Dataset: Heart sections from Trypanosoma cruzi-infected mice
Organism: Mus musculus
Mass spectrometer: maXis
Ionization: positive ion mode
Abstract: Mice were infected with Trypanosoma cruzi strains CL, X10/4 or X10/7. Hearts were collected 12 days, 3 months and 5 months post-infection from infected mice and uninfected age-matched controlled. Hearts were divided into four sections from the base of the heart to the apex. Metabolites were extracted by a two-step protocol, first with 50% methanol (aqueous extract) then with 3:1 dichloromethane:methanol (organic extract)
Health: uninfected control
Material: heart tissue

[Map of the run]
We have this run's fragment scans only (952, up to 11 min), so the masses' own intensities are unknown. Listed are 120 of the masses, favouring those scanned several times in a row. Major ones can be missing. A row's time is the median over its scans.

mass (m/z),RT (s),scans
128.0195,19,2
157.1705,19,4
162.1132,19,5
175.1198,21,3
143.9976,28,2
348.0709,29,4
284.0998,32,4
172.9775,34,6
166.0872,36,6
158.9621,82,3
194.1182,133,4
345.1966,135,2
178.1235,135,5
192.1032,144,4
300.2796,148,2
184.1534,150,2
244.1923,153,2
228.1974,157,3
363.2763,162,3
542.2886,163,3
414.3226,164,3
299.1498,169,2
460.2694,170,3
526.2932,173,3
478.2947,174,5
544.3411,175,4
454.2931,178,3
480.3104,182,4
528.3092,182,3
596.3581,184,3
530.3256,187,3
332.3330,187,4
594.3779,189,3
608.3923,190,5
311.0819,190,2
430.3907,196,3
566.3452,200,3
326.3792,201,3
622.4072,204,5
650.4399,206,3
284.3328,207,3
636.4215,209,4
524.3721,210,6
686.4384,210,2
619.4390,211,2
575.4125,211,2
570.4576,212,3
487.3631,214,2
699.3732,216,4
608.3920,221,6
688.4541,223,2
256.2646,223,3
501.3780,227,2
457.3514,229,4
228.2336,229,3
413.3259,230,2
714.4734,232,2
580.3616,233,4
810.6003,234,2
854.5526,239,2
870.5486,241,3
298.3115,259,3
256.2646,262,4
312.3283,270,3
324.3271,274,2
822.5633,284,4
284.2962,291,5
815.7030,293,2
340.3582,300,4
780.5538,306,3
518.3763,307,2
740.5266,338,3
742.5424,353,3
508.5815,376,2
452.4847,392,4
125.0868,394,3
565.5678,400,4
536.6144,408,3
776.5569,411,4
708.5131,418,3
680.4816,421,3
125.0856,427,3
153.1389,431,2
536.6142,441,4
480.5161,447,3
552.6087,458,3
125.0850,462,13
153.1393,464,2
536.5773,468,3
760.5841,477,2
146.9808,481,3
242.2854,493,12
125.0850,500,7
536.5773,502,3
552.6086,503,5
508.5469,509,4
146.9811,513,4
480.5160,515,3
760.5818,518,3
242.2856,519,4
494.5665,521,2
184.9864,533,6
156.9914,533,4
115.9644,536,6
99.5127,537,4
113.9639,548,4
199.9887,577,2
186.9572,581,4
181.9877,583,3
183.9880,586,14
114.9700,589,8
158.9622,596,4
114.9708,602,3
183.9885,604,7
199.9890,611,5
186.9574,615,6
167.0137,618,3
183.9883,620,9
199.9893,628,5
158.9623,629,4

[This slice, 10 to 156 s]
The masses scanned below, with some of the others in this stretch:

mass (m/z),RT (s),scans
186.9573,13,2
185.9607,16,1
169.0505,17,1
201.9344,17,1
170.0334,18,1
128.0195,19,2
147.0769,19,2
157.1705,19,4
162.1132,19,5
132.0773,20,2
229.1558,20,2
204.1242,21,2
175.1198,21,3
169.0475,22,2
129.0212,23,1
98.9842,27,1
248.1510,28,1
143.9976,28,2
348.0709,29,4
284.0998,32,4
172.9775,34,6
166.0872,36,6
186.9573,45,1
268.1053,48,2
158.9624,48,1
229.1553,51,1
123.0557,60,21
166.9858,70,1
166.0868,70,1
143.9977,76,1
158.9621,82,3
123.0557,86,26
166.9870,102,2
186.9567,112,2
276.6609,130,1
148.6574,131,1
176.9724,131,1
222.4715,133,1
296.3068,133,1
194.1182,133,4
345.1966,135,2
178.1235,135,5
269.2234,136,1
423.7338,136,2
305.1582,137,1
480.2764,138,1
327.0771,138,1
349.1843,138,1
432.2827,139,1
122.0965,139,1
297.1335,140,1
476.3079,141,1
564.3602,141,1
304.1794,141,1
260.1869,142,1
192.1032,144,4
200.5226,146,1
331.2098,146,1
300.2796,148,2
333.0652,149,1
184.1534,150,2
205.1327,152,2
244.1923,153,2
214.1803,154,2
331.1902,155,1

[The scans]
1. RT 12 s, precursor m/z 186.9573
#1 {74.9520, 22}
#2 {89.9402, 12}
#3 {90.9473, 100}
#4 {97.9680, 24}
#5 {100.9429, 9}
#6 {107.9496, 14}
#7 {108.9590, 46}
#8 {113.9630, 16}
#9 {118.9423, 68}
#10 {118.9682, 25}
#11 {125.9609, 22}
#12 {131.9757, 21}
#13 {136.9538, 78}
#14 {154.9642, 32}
Likely inorganic or metal-containing ion.

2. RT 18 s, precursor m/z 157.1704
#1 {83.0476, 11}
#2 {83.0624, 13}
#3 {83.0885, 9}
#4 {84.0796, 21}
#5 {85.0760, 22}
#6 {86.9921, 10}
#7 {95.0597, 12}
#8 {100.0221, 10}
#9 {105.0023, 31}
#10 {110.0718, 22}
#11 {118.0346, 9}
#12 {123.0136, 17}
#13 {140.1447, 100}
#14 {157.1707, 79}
Tentative composition C9H21N2+. A better scan would help confirm this.

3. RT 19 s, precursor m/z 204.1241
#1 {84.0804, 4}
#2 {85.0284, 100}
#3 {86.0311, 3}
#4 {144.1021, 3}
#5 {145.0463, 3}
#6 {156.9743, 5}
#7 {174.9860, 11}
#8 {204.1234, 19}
Composition C9H18NO4+; not identified further. A better scan would help confirm this.
Peaks:
204.1234 = C9H18NO4+ (precursor)
85.0284 = C4H5O2+ loss of C5H13NO2

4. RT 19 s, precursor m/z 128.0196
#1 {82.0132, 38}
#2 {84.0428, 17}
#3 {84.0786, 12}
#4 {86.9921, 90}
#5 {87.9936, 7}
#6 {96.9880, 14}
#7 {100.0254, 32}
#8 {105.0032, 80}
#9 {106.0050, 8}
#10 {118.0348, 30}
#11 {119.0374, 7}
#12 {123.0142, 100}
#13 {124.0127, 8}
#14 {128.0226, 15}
Reads as magnesium adduct ion (MgC3H6NO3+).

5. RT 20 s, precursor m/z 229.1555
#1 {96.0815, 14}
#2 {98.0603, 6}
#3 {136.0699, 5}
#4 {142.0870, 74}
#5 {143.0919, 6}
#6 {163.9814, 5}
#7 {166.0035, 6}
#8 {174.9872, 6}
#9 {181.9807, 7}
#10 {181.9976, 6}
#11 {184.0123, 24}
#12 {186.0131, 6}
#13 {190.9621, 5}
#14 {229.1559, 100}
Tentatively Tmap, CC(C(=O)N1CCCC1C(=O)[O-])[N+](C)(C)C (C11H21N2O3, [M]+). A better scan would help confirm this.
Peaks:
229.1559 = C11H21N2O3+ (precursor)
142.0870 = C7H12NO2+ loss of C4H9NO
98.0603 = C5H8NO+ loss of C6H13NO2
96.0815 = C6H10N+ loss of C5H11NO3
Structure candidates for C11H20N2O3 [M]+, most likely first:
0.63 Tmap, CC(C(=O)N1CCCC1C(=O)[O-])[N+](C)(C)C
0.37 other

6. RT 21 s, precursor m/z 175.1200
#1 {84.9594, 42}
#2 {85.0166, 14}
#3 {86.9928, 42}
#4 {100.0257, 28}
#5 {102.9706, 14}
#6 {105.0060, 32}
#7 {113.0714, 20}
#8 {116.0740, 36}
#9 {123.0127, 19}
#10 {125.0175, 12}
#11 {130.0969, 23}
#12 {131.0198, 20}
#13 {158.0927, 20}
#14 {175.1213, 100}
Mass differences fit NH3 to 158.0927. Fragments with one fitting formula: 113.0714 C5H9N2O+. Formula: undetermined. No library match.

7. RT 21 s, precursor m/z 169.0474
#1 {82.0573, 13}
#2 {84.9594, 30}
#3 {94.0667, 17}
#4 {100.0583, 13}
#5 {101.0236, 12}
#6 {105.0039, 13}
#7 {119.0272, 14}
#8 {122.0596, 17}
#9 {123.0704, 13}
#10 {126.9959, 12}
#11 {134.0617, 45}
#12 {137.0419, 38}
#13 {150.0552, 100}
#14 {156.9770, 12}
Tentative composition C6H10NaO4+. The call may need more than this one scan. Much of the strong signal is not assigned to this ion.

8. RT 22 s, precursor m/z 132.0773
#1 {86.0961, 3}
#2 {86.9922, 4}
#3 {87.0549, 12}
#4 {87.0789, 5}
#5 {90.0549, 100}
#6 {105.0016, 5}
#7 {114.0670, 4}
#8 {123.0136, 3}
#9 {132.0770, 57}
[M+H]+ of C4H9N3O2, probably Creatine, CN(CC(=O)O)C(=N)N. Class: Carboxylic acids and derivatives.
Peaks:
132.0770 = C4H10N3O2+ (precursor)
114.0670 = C4H8N3O+ loss of H2O
90.0549 = C3H8NO2+ loss of CH2N2
87.0549 = C3H7N2O+ loss of CH3NO
Structure candidates for C4H9N3O2 [M+H]+, most likely first:
0.85 Creatine, CN(CC(=O)O)C(=N)N
0.15 other

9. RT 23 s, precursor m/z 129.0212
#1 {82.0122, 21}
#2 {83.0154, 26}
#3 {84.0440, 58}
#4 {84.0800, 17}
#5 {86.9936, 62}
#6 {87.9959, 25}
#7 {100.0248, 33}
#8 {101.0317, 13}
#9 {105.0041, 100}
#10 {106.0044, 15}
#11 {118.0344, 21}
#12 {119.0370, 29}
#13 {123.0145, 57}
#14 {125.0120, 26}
Mass differences fit CH2O2 to 83.0154. Formula: undetermined. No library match.

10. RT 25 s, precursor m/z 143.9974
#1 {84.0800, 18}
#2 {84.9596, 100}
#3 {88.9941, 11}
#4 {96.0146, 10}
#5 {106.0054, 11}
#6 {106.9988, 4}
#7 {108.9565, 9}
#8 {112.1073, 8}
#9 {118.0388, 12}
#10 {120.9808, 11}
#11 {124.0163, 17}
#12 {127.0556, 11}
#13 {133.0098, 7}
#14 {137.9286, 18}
Reads as calcium adduct ion (CaC4H5N2Na+). A better scan would help confirm this.

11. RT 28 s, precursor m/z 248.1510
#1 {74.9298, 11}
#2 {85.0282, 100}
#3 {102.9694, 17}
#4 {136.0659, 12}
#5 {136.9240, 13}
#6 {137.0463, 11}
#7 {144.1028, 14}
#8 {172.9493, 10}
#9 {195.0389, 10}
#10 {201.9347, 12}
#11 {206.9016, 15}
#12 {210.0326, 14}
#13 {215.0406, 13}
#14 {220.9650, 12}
Composition C11H22NO5+; not identified further. A better scan would help confirm this. Much of the strong signal is not assigned to this ion.

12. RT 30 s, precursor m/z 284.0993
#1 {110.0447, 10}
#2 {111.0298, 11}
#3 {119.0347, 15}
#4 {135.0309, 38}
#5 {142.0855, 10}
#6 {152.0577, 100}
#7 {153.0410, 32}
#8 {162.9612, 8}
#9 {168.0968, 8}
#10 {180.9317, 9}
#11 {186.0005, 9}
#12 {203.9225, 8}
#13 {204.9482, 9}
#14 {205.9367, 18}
Likely formula C10H13N5O5 ([M+H]+, ion C10H14N5O5+). Class: Purine nucleosides.
Peaks:
153.0410 = C5H5N4O2+ loss of C5H9NO3
142.0855 = C7H12NO2+ loss of C3H2N4O3
135.0309 = C5H3N4O+ loss of C5H11NO4
110.0447 = C2H8NO4+ loss of C8H6N4O
Structure candidates for C10H13N5O5 [M+H]+, most likely first:
0.22 Guanosine, Nc1nc2c(ncn2C2OC(CO)C(O)C2O)c(=O)[nH]1
0.03 7-beta-Ribofuranosylguanine, Nc1nc2ncn(C3OC(CO)C(O)C3O)c2c(=O)[nH]1
0.75 other

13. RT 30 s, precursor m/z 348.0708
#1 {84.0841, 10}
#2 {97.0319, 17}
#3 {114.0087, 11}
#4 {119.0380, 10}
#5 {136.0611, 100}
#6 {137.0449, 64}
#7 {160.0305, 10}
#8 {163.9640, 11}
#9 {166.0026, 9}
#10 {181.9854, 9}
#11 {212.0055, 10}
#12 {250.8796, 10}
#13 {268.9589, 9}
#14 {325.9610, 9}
[M+H]+ of C10H14N5O7P; probably adenosine 5'-monophosphate, Nc1ncnc2c1ncn2C1OC(COP(=O)(O)O)C(O)C1O or a near isomer.

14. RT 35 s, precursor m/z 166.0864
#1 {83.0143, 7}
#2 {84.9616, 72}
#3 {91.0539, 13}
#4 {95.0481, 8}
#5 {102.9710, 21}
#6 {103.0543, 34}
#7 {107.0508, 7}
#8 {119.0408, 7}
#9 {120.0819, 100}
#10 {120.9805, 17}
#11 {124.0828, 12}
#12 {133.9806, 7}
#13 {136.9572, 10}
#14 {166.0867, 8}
[M+H]+ of C9H11NO2, probably Phenylalanine, NC(Cc1ccccc1)C(=O)O. Class: Carboxylic acids and derivatives. A better scan would help confirm this.
Peaks:
166.0867 = C9H12NO2+ (precursor)
120.0819 = C8H10N+ phenylalanine immonium
103.0543 = C8H7+ loss of CH5NO2
95.0481 = C6H7O+ loss of C3H5NO
91.0539 = C7H7+ benzyl/tropylium
Structure candidates for C9H11NO2 [M+H]+, most likely first:
0.82 Phenylalanine, NC(Cc1ccccc1)C(=O)O
0.18 other

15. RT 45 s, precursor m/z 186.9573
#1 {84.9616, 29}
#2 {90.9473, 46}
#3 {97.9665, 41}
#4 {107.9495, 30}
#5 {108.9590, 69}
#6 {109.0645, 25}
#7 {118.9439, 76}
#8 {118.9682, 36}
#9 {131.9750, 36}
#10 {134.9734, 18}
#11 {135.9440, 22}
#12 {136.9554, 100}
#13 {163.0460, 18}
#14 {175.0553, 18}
Likely inorganic or metal-containing ion.

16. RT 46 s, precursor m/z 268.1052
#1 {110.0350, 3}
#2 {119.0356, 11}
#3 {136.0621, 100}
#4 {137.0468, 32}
[M+H]+ of C10H13N5O4, probably Adenosine, Nc1ncnc2c1ncn2C1OC(CO)C(O)C1O. Class: Purine nucleosides.
Peaks:
137.0468 = C5H5N4O+ loss of C5H9NO3
136.0621 = C5H6N5+ protonated adenine
119.0356 = C5H3N4+ loss of C5H11NO4
Structure candidates for C10H13N5O4 [M+H]+, most likely first:
0.84 Adenosine, Nc1ncnc2c1ncn2C1OC(CO)C(O)C1O
0.16 other

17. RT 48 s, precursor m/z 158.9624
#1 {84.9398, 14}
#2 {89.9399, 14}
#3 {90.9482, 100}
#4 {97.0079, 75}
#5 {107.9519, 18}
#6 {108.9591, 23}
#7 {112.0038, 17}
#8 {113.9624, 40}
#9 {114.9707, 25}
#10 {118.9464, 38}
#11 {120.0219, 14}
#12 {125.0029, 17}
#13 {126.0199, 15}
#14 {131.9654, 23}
Likely salt cluster ion. A better scan would help confirm this.

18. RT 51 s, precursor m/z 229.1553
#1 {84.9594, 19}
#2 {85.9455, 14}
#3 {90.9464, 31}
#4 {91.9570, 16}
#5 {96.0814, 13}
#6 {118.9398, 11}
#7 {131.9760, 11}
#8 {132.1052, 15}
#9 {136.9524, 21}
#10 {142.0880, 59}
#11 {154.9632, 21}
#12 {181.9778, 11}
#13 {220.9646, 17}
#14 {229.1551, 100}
Tentative composition C11H21N2O3+. A better scan would help confirm this. Much of the strong signal is not assigned to this ion.

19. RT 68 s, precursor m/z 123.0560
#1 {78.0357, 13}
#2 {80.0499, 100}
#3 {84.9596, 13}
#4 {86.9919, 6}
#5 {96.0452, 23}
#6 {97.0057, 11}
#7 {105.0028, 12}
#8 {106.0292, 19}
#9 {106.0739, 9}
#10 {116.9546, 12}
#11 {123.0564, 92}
[M+H]+ of C6H6N2O, probably Nicotinamide, NC(=O)c1cccnc1. Class: Pyridines and derivatives. A better scan would help confirm this.
Peaks:
123.0564 = C6H7N2O+ (precursor)
106.0292 = C6H4NO+ loss of NH3
96.0452 = C5H6NO+ loss of HCN
80.0499 = C5H6N+ loss of HNCO
Structure candidates for C6H6N2O [M+H]+, most likely first:
0.84 Nicotinamide, NC(=O)c1cccnc1
0.16 other

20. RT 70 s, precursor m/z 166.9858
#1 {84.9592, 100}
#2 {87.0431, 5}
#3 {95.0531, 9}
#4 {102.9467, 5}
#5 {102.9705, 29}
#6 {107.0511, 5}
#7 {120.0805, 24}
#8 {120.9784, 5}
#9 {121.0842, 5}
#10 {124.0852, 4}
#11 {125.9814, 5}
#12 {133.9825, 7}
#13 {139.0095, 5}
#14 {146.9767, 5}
Likely inorganic or metal-containing ion. A better scan would help confirm this.

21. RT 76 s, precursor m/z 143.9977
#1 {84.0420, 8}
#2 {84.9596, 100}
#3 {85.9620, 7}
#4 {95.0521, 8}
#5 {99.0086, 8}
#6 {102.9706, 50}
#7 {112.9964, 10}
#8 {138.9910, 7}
Likely inorganic or metal-containing ion.

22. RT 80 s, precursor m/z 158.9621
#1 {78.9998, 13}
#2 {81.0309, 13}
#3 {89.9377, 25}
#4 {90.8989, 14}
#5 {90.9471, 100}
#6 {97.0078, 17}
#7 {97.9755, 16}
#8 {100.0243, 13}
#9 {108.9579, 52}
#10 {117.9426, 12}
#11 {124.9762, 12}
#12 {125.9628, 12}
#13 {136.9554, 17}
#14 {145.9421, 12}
Likely salt cluster ion. A better scan would help confirm this.

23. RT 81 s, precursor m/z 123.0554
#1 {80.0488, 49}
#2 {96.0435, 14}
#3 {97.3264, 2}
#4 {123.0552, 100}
Tentatively Nicotinamide, NC(=O)c1cccnc1 or a related isomer (C6H6N2O, [M+H]+). Class: Pyridines and derivatives.
Peaks:
123.0552 = C6H7N2O+ (precursor)
96.0435 = C5H6NO+ loss of HCN
80.0488 = C5H6N+ loss of HNCO
Structure candidates for C6H6N2O [M+H]+, most likely first:
0.44 Nicotinamide, NC(=O)c1cccnc1
0.08 Isonicotinamide, NC(=O)c1ccncc1
0.48 other

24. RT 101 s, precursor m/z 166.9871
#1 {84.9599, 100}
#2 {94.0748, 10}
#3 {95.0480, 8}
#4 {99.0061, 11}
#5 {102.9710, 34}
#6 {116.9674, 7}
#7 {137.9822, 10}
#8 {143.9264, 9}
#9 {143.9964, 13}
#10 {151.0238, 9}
Likely inorganic or metal-containing ion.

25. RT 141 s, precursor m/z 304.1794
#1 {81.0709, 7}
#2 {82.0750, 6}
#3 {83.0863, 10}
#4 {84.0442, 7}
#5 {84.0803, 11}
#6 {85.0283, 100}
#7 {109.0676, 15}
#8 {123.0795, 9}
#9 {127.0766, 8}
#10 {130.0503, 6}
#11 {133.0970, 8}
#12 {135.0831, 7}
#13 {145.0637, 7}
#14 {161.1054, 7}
Fragments with one fitting formula: 127.0766 C7H11O2+, 85.0283 C4H5O2+, 84.0803 C5H10N+, 84.0442 C4H6NO+, 83.0863 C6H11+, 81.0709 C6H9+. Formula: undetermined. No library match.

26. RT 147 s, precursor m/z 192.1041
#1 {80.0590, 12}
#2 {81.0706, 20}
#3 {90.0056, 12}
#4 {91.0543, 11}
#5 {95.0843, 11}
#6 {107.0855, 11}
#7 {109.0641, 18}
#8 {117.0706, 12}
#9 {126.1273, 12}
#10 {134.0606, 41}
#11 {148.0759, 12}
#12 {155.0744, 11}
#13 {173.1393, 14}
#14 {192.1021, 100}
Fragments with one fitting formula: 126.1273 C8H16N+, 117.0706 C9H9+, 81.0706 C6H9+. Formula: undetermined. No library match.

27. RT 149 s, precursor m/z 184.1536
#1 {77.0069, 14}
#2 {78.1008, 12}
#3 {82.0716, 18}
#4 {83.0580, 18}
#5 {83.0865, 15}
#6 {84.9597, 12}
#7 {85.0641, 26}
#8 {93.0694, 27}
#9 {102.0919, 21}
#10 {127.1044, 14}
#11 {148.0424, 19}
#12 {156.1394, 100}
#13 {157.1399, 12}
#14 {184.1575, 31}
Formula: undetermined. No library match.

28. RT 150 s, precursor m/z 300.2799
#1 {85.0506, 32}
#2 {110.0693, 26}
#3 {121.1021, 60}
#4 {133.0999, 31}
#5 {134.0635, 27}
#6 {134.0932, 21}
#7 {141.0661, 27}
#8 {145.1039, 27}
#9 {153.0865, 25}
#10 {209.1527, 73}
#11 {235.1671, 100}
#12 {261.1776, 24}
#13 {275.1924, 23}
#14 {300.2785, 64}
Formula: undetermined. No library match.

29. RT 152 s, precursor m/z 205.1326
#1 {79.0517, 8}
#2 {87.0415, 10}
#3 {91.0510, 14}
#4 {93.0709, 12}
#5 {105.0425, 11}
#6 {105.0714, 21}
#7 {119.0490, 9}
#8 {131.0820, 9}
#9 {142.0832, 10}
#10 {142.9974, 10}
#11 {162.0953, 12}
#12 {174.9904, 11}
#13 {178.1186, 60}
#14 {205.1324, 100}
Tentative composition C12H17N2O+. A better scan would help confirm this.

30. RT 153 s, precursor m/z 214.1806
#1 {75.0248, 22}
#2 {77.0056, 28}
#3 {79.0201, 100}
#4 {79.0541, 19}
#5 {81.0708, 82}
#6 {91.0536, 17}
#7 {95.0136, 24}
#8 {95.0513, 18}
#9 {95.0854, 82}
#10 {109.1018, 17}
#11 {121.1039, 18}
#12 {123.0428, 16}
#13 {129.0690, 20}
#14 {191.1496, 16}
Tentative composition C12H24NO2+.

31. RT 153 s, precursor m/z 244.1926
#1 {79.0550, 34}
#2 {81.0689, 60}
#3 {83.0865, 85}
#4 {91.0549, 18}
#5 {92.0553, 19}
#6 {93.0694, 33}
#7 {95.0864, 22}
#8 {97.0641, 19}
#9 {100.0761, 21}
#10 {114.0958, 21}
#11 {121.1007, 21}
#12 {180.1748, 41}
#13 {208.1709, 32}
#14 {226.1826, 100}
Tentative composition C13H26NO3+.
Peaks:
208.1709 = C13H22NO+ loss of 2 H2O
180.1748 = C12H22N+ loss of CH2O2 + H2O
121.1007 = C9H13+
100.0761 = C5H10NO+ loss of C8H16O2
97.0641 = C6H9O+ loss of C7H17NO2
95.0864 = C7H11+ loss of C6H15NO3
93.0694 = C7H9+
91.0549 = C7H7+
83.0865 = C6H11+ loss of C7H15NO3
81.0689 = C6H9+ loss of C7H17NO3
79.0550 = C6H7+

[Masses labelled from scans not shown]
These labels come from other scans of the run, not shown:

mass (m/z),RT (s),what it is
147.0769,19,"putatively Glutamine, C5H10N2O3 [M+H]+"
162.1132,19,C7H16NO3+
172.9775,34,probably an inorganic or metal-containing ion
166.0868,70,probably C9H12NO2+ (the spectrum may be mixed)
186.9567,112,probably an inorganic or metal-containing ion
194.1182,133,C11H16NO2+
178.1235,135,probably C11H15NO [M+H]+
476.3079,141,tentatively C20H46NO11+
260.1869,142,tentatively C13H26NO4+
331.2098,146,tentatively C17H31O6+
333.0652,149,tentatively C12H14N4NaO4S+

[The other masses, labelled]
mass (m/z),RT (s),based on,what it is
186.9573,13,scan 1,probably an inorganic or metal-containing ion
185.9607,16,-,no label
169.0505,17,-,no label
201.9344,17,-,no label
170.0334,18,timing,probably [M+K]+ of the molecule that gives 132.0773 (likely Creatine)
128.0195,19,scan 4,probably a magnesium adduct ion
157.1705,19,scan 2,tentatively C9H21N2+
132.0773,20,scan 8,"likely Creatine, C4H9N3O2 [M+H]+"
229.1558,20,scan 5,"tentatively Tmap, C11H21N2O3 [M]+"
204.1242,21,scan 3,probably C9H18NO4+
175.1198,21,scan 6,no label
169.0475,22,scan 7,tentatively C6H10NaO4+ (the spectrum may be mixed)
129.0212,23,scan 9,no label
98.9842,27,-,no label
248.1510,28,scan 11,probably C11H22NO5+ (the spectrum may be mixed)
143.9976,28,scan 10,probably a calcium adduct ion
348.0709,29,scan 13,"likely adenosine 5'-monophosphate or an isomer, C10H14N5O7P [M+H]+"
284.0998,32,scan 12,probably C10H13N5O5 [M+H]+
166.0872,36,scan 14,"likely Phenylalanine, C9H11NO2 [M+H]+"
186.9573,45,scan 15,probably an inorganic or metal-containing ion
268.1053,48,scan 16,"likely Adenosine, C10H13N5O4 [M+H]+"
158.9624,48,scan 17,probably a salt cluster ion
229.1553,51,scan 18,tentatively C11H21N2O3+ (the spectrum may be mixed)
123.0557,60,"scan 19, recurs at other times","likely Nicotinamide, C6H6N2O [M+H]+ (perhaps background, or a peak's tail)"
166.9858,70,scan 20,probably an inorganic or metal-containing ion
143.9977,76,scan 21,probably an inorganic or metal-containing ion
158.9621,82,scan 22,probably a salt cluster ion
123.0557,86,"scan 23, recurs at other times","tentatively Nicotinamide or an isomer, C6H6N2O [M+H]+ (perhaps background, or a peak's tail)"
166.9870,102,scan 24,probably an inorganic or metal-containing ion
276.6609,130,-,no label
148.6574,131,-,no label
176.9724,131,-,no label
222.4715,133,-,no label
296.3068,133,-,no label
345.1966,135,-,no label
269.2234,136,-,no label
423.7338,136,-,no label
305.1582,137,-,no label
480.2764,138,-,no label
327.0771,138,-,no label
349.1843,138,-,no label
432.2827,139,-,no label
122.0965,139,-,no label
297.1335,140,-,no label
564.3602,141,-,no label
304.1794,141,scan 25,no label
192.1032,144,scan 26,no label
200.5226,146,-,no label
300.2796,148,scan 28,no label
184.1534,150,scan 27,no label
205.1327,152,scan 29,tentatively C12H17N2O+
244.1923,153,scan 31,tentatively C13H26NO3+
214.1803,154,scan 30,tentatively C12H24NO2+
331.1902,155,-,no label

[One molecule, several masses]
- At 20 s, 2 masses probably come from one molecule, likely Creatine (C4H9N3O2): 132.0773 [M+H]+ and 170.0334 [M+K]+.